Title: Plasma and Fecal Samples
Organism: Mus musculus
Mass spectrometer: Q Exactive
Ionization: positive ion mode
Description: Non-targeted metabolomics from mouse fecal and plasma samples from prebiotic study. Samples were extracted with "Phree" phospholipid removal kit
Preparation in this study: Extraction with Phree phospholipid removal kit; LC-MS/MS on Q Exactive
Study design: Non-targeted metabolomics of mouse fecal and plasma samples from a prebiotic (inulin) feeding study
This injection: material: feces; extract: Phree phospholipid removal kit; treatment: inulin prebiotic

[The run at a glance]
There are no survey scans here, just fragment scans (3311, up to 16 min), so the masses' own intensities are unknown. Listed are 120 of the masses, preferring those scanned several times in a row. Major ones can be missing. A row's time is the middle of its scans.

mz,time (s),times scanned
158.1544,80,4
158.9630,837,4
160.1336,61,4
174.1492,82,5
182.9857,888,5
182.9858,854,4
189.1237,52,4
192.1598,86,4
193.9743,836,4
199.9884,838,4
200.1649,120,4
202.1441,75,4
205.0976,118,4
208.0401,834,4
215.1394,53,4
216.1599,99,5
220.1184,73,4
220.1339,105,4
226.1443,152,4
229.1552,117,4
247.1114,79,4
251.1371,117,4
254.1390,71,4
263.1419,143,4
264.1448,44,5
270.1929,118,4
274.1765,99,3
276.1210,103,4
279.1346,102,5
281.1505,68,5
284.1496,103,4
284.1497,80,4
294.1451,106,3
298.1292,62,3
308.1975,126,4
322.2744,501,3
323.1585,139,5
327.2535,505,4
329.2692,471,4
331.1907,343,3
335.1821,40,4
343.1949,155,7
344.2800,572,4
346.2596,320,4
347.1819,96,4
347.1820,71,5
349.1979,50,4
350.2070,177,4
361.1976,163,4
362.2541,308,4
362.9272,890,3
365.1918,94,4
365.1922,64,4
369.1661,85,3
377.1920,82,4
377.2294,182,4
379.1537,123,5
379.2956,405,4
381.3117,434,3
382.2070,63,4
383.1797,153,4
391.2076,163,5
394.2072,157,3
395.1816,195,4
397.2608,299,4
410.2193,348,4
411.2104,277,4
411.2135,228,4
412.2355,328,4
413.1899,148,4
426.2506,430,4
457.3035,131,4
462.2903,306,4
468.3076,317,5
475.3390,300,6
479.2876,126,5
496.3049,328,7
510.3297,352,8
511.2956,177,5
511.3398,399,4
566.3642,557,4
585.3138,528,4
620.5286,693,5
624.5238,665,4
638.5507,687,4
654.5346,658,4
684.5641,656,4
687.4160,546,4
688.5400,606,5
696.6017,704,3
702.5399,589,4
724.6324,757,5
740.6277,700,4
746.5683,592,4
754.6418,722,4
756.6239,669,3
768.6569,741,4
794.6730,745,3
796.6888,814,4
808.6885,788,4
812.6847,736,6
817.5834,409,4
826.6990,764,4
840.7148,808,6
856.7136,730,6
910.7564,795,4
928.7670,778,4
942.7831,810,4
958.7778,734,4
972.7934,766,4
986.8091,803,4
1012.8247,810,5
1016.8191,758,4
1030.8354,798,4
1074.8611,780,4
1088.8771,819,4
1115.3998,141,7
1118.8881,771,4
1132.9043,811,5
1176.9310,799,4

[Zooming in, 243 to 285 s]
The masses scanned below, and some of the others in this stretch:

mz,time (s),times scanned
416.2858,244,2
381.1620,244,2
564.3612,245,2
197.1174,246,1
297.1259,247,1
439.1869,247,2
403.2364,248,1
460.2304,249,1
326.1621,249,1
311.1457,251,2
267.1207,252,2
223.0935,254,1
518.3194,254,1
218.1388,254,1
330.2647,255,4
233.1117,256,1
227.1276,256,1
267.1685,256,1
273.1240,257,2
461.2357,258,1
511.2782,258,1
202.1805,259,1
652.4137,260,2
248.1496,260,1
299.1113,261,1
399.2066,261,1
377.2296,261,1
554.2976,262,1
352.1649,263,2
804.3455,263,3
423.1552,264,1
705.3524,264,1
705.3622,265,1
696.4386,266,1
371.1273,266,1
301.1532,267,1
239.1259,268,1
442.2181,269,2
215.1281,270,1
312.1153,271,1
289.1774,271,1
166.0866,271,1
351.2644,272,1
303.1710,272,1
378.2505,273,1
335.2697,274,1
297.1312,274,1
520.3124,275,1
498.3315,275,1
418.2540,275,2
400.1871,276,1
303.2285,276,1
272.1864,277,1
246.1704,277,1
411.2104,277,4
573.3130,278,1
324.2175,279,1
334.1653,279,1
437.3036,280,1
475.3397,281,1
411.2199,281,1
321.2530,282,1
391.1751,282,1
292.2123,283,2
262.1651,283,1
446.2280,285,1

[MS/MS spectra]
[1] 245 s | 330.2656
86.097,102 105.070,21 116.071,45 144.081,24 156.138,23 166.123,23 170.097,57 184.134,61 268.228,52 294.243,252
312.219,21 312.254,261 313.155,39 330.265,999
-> Ion C18H36NO4+, likely [M+H]+ of C18H35NO4; structure open. Estimated probability 0.80.
Peaks:
  86.097 = C5H12N+
  105.070 = C8H9+
  116.071 = C5H10NO2+
  144.081 = C10H10N+
  156.138 = C9H18NO+
  166.123 = C10H16NO+
  184.134 = C10H18NO2+
  268.228 = C16H30NO2+ (C2H6O2 lost)
  294.243 = C18H32NO2+ (2 H2O lost)
  312.254 = C18H34NO3+ (H2O lost)
  330.265 = C18H36NO4+ (precursor)

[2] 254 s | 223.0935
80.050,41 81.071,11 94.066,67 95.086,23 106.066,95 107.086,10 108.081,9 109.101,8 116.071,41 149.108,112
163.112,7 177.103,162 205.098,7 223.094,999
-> Ion formula probably C10H16NaO4+. A better scan would help confirm this.

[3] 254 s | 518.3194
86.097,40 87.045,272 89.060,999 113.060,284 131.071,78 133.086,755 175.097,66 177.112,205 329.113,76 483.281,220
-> Level 3: related to the [M+NH4]+ ion of undecaethylene glycol, OCCOCCOCCOCCOCCOCCOCCOCCOCCOCCOCCO, with -H2 (-2.0157 Da). That gives C22H44O12 ([M+NH4]+). The link is tentative.
Peaks:
  87.045 = C4H7O2+
  89.060 = C4H9O2+
  131.071 = C6H11O3+
  133.086 = C6H13O3+
  175.097 = C8H15O4+
  177.112 = C8H17O4+

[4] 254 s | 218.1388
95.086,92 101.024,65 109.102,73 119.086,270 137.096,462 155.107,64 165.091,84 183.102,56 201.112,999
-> Composition C10H20NO4+; not identified further. Estimated probability 1.00.
Peaks:
  95.086 = C7H11+
  101.024 = C4H5O3+
  109.102 = C8H13+
  119.086 = C9H11+
  137.096 = C9H13O+
  155.107 = C9H15O2+ (CH5NO2 lost)
  165.091 = C10H13O2+ (2 H2O + NH3 lost)
  183.102 = C10H15O3+ (H2O + NH3 lost)
  201.112 = C10H17O4+ (NH3 lost)

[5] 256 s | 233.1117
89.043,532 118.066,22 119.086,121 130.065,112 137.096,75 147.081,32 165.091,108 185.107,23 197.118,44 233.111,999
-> Ion formula probably C13H17N2S+. Estimated probability 0.74.
Peaks:
  89.043 = C4H9S+
  118.066 = C8H8N+
  119.086 = C9H11+
  130.065 = C9H8N+
  185.107 = C12H13N2+ (CH4S lost)
  233.111 = C13H17N2S+ (precursor)
Possible structures for C13H18N2OS [M+H-H2O]+ (probability):
  3-(4-aminophenyl)-N-(3-methylsulfanylpropyl)prop-2-enamide, CSCCCNC(=O)C=Cc1ccc(N)cc1 0.15
  CSCCCNC(=O)C1Cc2ccccc2N1 0.08
  none of these 0.77

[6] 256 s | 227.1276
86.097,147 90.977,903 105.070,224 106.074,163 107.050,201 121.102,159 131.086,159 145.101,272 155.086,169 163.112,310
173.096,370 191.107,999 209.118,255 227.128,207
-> Precursor loses H2O to 209.118, 2 H2O to 191.107, 3 H2O to 173.096, CH2O2 + H2O to 163.112. Fragments with one fitting formula: 121.102 C9H13+, 107.050 C7H7O+, 105.070 C8H9+, 86.097 C5H12N+.

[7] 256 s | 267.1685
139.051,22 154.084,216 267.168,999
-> Tentatively Leucylleucine, CC(C)CC(N)C(=O)NC(CC(C)C)C(=O)O or a related isomer (C12H24N2O3, [M+Na]+). Estimated probability 0.56. Likely class: Carboxylic acids and derivatives.
Peaks:
  154.084 = C6H13NNaO2+
  267.168 = C12H24N2NaO3+ (precursor)
Possible structures for C12H24N2O3 [M+Na]+ (probability):
  Leucylleucine, CC(C)CC(N)C(=O)NC(CC(C)C)C(=O)O 0.24
  H-Ile-Leu-OH, CCC(C)C(N)C(=O)NC(CC(C)C)C(=O)O 0.13
  Isoleucylisoleucine, CCC(C)C(N)C(=O)NC(C(=O)O)C(C)CC 0.07
  H-Leu-Ile-OH, CCC(C)C(NC(=O)C(N)CC(C)C)C(=O)O 0.03
  none of these 0.53

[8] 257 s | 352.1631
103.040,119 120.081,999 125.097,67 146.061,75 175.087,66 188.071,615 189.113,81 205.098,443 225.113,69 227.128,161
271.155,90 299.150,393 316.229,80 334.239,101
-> Ion formula probably C18H23N3NaO3+. Another ion of the same compound would help confirm this. Estimated probability 0.62.
Peaks:
  103.040 = C4H7O3+
  120.081 = C8H10N+
  125.097 = C8H13O+
  146.061 = C9H8NO+
  175.087 = C10H11N2O+
  188.071 = C11H10NO2+
  205.098 = C11H13N2O2+
  299.150 = C16H22NNaO3+•

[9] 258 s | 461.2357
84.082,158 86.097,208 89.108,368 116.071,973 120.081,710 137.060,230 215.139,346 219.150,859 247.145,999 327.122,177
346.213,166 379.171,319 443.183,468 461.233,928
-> Fragments with one fitting formula: 120.081 C8H10N+, 116.071 C5H10NO2+, 89.108 C4H13N2+, 86.097 C5H12N+, 84.082 C5H10N+. Ranked ion formulas (unconfirmed): C18H33N6O8+, score 0.11.

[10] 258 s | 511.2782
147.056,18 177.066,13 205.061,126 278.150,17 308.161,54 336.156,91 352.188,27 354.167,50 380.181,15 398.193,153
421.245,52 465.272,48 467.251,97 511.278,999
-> Ranked ion formulas (unconfirmed): C24H39N4O8+, score 0.21.

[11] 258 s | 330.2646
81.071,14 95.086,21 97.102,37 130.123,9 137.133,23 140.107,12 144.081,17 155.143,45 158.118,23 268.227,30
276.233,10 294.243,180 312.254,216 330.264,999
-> Ion C18H36NO4+, likely [M+H]+ of C18H35NO4; structure open. Estimated probability 0.85.
Peaks:
  81.071 = C6H9+
  95.086 = C7H11+
  97.102 = C7H13+
  130.123 = C7H16NO+
  137.133 = C10H17+
  140.107 = C8H14NO+
  144.081 = C10H10N+
  155.143 = C10H19O+
  158.118 = C8H16NO2+
  268.227 = C16H30NO2+ (C2H6O2 lost)
  276.233 = C18H30NO+ (3 H2O lost)
  294.243 = C18H32NO2+ (2 H2O lost)
  312.254 = C18H34NO3+ (H2O lost)
  330.264 = C18H36NO4+ (precursor)

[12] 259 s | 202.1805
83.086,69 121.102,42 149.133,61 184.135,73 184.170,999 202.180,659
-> [M+H]+ of C11H23NO2; probably 11-aminoundecanoicacid, NCCCCCCCCCCC(=O)O or a near isomer. Estimated probability 0.71. Likely class: Fatty Acyls.
Peaks:
  83.086 = C6H11+
  121.102 = C9H13+
  149.133 = C11H17+ (2 H2O + NH3 lost)
  184.170 = C11H22NO+ (H2O lost)
  202.180 = C11H24NO2+ (precursor)

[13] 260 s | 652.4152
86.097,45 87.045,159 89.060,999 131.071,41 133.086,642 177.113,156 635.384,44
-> [M+NH4]+ of C28H58O15. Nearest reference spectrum HO-PEG14-OH, OCCOCCOCCOCCOCCOCCOCCOCCOCCOCCOCCOCCOCCOCCO; the fit is partial, so an isomer is as likely.
Peaks:
  87.045 = C4H7O2+
  89.060 = C4H9O2+
  131.071 = C6H11O3+
  133.086 = C6H13O3+
  177.113 = C8H17O4+

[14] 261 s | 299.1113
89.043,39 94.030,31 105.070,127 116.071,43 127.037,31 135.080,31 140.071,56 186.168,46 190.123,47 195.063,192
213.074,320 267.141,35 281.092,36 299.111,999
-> Ion C12H20NaO7+, likely [M+Na]+ of C12H20O7; structure open. A better scan would help confirm this. Estimated probability 0.88.
Peaks:
  105.070 = C8H9+
  127.037 = C4H8NaO3+
  135.080 = C9H11O+
  195.063 = C8H12NaO4+
  213.074 = C8H14NaO5+ (C4H6O2 lost)
  299.111 = C12H20NaO7+ (precursor)
Possible structures for C12H20O7 [M+Na]+ (probability):
  3R-[3R-(3R-Hydroxybutyryloxy)-butyryloxy)buteric acid, CC(O)CC(=O)OC(C)CC(=O)OC(C)CC(=O)O 0.20
  none of these 0.80

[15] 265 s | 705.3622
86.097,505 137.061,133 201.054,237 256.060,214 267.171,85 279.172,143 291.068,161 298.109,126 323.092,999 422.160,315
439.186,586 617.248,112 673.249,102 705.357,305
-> Fragments with one fitting formula: 137.061 C8H9O2+, 86.097 C5H12N+.

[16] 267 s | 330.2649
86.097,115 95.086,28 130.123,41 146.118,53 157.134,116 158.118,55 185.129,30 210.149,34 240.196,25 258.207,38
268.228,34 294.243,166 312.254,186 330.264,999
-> Composition C18H36NO4+; not identified further. Estimated probability 0.98.
Peaks:
  86.097 = C5H12N+
  95.086 = C7H11+
  130.123 = C7H16NO+
  146.118 = C7H16NO2+
  158.118 = C8H16NO2+
  240.196 = C14H26NO2+ (C4H10O2 lost)
  258.207 = C14H28NO3+ (C4H8O lost)
  268.228 = C16H30NO2+ (C2H6O2 lost)
  294.243 = C18H32NO2+ (2 H2O lost)
  312.254 = C18H34NO3+ (H2O lost)
  330.264 = C18H36NO4+ (precursor)

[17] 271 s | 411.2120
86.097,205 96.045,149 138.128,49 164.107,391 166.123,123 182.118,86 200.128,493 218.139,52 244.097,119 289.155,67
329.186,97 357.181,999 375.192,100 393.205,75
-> Ion C20H31N2O7+, likely [M+H]+ of C20H30N2O7; structure open. Estimated probability 0.96.
Peaks:
  86.097 = C5H12N+
  96.045 = C5H6NO+
  138.128 = C9H16N+
  164.107 = C10H14NO+
  166.123 = C10H16NO+
  182.118 = C10H16NO2+
  200.128 = C10H18NO3+
  218.139 = C10H20NO4+
  289.155 = C16H21N2O3+
  329.186 = C19H25N2O3+
  357.181 = C20H25N2O4+ (3 H2O lost)
  375.192 = C20H27N2O5+ (2 H2O lost)

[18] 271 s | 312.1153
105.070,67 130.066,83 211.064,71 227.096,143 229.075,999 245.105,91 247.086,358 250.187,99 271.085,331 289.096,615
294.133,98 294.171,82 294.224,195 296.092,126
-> Fragments with one fitting formula: 130.066 C9H8N+, 105.070 C8H9+.

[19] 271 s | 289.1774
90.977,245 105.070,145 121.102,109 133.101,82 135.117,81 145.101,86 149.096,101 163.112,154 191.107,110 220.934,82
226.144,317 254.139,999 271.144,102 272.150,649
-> Ion formula probably C13H25N2O5+. The call may need more than this one scan. Estimated probability 0.64.
Peaks:
  105.070 = C8H9+
  121.102 = C9H13+
  133.101 = C10H13+
  135.117 = C10H15+
  145.101 = C11H13+
  149.096 = C10H13O+
  163.112 = C11H15O+
  191.107 = C12H15O2+
  226.144 = C12H20NO3+ (CH5NO2 lost)
  254.139 = C13H20NO4+ (H2O + NH3 lost)
  272.150 = C13H22NO5+ (NH3 lost)
Possible structures for C13H24N2O5 [M+H]+ (probability):
  5-amino-2-(3-hydroxyoctanoylamino)-5-oxopentanoic acid, CCCCCC(O)CC(=O)NC(CCC(N)=O)C(=O)O (in silico) 0.11
  none of these 0.89

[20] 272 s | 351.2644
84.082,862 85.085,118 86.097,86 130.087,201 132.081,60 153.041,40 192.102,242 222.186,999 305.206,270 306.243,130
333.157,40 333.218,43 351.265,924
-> Ion formula probably C20H35N2O3+. Estimated probability 0.64.
Peaks:
  84.082 = C5H10N+
  86.097 = C5H12N+
  130.087 = C6H12NO2+
  132.081 = C9H10N+
  192.102 = C11H14NO2+
  222.186 = C14H24NO+
  306.243 = C19H32NO2+ (CH3NO lost)
  351.265 = C20H35N2O3+ (precursor)

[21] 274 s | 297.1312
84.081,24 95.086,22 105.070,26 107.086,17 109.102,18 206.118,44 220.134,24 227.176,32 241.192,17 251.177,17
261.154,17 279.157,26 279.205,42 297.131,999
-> Precursor loses HCl to 261.154. Fragments with one fitting formula: 109.102 C8H13+, 107.086 C8H11+, 105.070 C8H9+, 95.086 C7H11+, 84.081 C5H10N+.

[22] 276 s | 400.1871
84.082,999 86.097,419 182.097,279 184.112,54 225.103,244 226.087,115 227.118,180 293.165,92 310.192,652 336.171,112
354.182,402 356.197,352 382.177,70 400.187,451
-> Ion formula probably C21H26N3O5+. Estimated probability 0.78.
Peaks:
  84.082 = C5H10N+
  86.097 = C5H12N+
  182.097 = C13H12N+
  184.112 = C13H14N+
  225.103 = C14H13N2O+
  226.087 = C14H12NO2+
  227.118 = C14H15N2O+
  293.165 = C19H21N2O+
  310.192 = C19H24N3O+ (C2H2O4 lost)
  336.171 = C20H22N3O2+ (CH2O2 + H2O lost)
  354.182 = C20H24N3O3+ (CH2O2 lost)
  356.197 = C20H26N3O3+ (CO2 lost)
  382.177 = C21H24N3O4+ (H2O lost)
  400.187 = C21H26N3O5+ (precursor)

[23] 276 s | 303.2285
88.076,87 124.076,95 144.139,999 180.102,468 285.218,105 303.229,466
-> Ion C15H31N2O4+, likely [M+H]+ of C15H30N2O4; structure open. Estimated probability 0.99. Likely class: Carboxylic acids and derivatives.
Peaks:
  88.076 = C4H10NO+
  124.076 = C7H10NO+
  144.139 = C8H18NO+
  285.218 = C15H29N2O3+ (H2O lost)
  303.229 = C15H31N2O4+ (precursor)

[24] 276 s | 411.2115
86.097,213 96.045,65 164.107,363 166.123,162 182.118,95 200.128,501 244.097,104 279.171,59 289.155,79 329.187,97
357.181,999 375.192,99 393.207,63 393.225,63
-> Ion C20H31N2O7+, likely [M+H]+ of C20H30N2O7; structure open. Estimated probability 0.96. Likely class: Carboxylic acids and derivatives.
Peaks:
  86.097 = C5H12N+
  96.045 = C5H6NO+
  164.107 = C10H14NO+
  166.123 = C10H16NO+
  182.118 = C10H16NO2+
  200.128 = C10H18NO3+
  279.171 = C15H23N2O3+
  289.155 = C16H21N2O3+
  329.187 = C19H25N2O3+
  357.181 = C20H25N2O4+ (3 H2O lost)
  375.192 = C20H27N2O5+ (2 H2O lost)

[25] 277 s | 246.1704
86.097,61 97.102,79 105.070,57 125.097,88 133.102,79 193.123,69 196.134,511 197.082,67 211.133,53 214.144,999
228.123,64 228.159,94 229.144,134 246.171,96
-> Composition C12H24NO4+; not identified further. Estimated probability 1.00.
Peaks:
  86.097 = C5H12N+
  97.102 = C7H13+
  105.070 = C8H9+
  125.097 = C8H13O+
  133.102 = C10H13+
  193.123 = C12H17O2+ (2 H2O + NH3 lost)
  196.134 = C11H18NO2+
  211.133 = C12H19O3+ (H2O + NH3 lost)
  214.144 = C11H20NO3+ (CH4O lost)
  229.144 = C12H21O4+ (NH3 lost)
  246.171 = C12H24NO4+ (precursor)

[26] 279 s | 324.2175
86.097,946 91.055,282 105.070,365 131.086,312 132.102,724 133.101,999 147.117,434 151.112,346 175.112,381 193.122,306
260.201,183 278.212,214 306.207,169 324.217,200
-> [M+H]+ of C18H29NO4. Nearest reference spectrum JA-L-Ile, CCC=CCC1C(=O)CCC1CC(=O)NC(C(=O)O)C(C)CC; the fit is partial, so an isomer is as likely.
Peaks:
  86.097 = C5H12N+
  91.055 = C7H7+
  105.070 = C8H9+
  131.086 = C10H11+
  132.102 = C6H14NO2+
  133.101 = C10H13+
  147.117 = C11H15+
  151.112 = C10H15O+
  175.112 = C12H15O+
  193.122 = C12H17O2+
  260.201 = C17H26NO+ (CH2O2 + H2O lost)
  278.212 = C17H28NO2+ (CH2O2 lost)
  306.207 = C18H28NO3+ (H2O lost)
  324.217 = C18H30NO4+ (precursor)

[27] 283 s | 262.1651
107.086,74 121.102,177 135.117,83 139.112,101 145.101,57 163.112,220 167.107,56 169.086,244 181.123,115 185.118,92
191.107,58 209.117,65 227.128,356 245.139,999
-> Composition C12H24NO5+; not identified further. Estimated probability 1.00.
Peaks:
  107.086 = C8H11+
  121.102 = C9H13+
  135.117 = C10H15+
  139.112 = C9H15O+
  145.101 = C11H13+
  163.112 = C11H15O+
  167.107 = C10H15O2+
  169.086 = C9H13O3+
  181.123 = C11H17O2+
  185.118 = C10H17O3+ (C2H7NO2 lost)
  191.107 = C12H15O2+
  209.117 = C12H17O3+ (2 H2O + NH3 lost)
  227.128 = C12H19O4+ (H2O + NH3 lost)
  245.139 = C12H21O5+ (NH3 lost)

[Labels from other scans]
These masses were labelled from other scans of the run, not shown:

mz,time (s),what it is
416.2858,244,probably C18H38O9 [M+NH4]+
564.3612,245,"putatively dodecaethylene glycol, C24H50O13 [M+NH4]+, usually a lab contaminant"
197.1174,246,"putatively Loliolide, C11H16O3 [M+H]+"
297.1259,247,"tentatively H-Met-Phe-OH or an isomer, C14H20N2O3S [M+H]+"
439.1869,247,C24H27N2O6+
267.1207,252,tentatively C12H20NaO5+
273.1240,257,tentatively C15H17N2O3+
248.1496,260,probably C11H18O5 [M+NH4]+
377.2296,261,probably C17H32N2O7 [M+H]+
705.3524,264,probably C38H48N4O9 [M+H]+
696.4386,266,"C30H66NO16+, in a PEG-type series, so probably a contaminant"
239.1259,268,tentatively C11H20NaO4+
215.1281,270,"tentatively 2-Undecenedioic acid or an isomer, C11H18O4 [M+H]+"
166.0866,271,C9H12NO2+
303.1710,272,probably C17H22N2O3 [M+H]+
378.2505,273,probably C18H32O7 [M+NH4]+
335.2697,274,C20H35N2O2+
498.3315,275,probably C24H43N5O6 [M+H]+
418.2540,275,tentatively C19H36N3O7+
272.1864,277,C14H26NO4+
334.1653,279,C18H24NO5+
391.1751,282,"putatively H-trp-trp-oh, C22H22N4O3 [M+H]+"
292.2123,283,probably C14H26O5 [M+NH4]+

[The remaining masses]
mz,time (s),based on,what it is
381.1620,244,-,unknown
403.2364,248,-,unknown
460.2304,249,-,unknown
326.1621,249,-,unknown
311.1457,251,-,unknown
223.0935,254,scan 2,tentatively C10H16NaO4+
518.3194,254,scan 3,probably C22H44O12 [M+NH4]+
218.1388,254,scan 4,C10H20NO4+
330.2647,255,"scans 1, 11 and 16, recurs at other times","probably C18H35NO4 [M+H]+ (perhaps background, or a peak's tail)"
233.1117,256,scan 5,tentatively C13H17N2S+
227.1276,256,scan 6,unknown
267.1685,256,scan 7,"tentatively Leucylleucine or an isomer, C12H24N2O3 [M+Na]+"
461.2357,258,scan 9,unknown
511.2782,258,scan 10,unknown
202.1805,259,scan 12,"likely 11-aminoundecanoicacid or an isomer, C11H23NO2 [M+H]+, usually a lab contaminant"
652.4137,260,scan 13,"tentatively HO-PEG14-OH or an isomer, C28H58O15 [M+NH4]+, usually a lab contaminant"
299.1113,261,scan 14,probably C12H20O7 [M+Na]+
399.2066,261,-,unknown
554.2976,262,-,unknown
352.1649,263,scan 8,tentatively C18H23N3NaO3+
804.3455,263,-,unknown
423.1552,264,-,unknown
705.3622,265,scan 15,unknown
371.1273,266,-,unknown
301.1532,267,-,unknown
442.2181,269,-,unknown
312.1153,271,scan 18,unknown
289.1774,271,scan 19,tentatively C13H25N2O5+
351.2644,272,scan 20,tentatively C20H35N2O3+
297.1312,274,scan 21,unknown
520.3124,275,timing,probably [M+Na]+ of the molecule that gives 498.3315 (C24H43N5O6)
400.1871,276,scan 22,tentatively C21H26N3O5+
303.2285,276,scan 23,probably C15H30N2O4 [M+H]+
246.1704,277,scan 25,C12H24NO4+
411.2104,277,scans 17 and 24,probably C20H30N2O7 [M+H]+
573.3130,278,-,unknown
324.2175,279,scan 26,"tentatively JA-L-Ile or an isomer, C18H29NO4 [M+H]+"
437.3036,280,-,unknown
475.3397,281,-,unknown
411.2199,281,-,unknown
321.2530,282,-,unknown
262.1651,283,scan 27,C12H24NO5+
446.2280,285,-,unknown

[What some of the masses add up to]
- At 275 s, 2 masses probably come from one molecule, C24H43N5O6: 498.3315 [M+H]+ and 520.3124 [M+Na]+.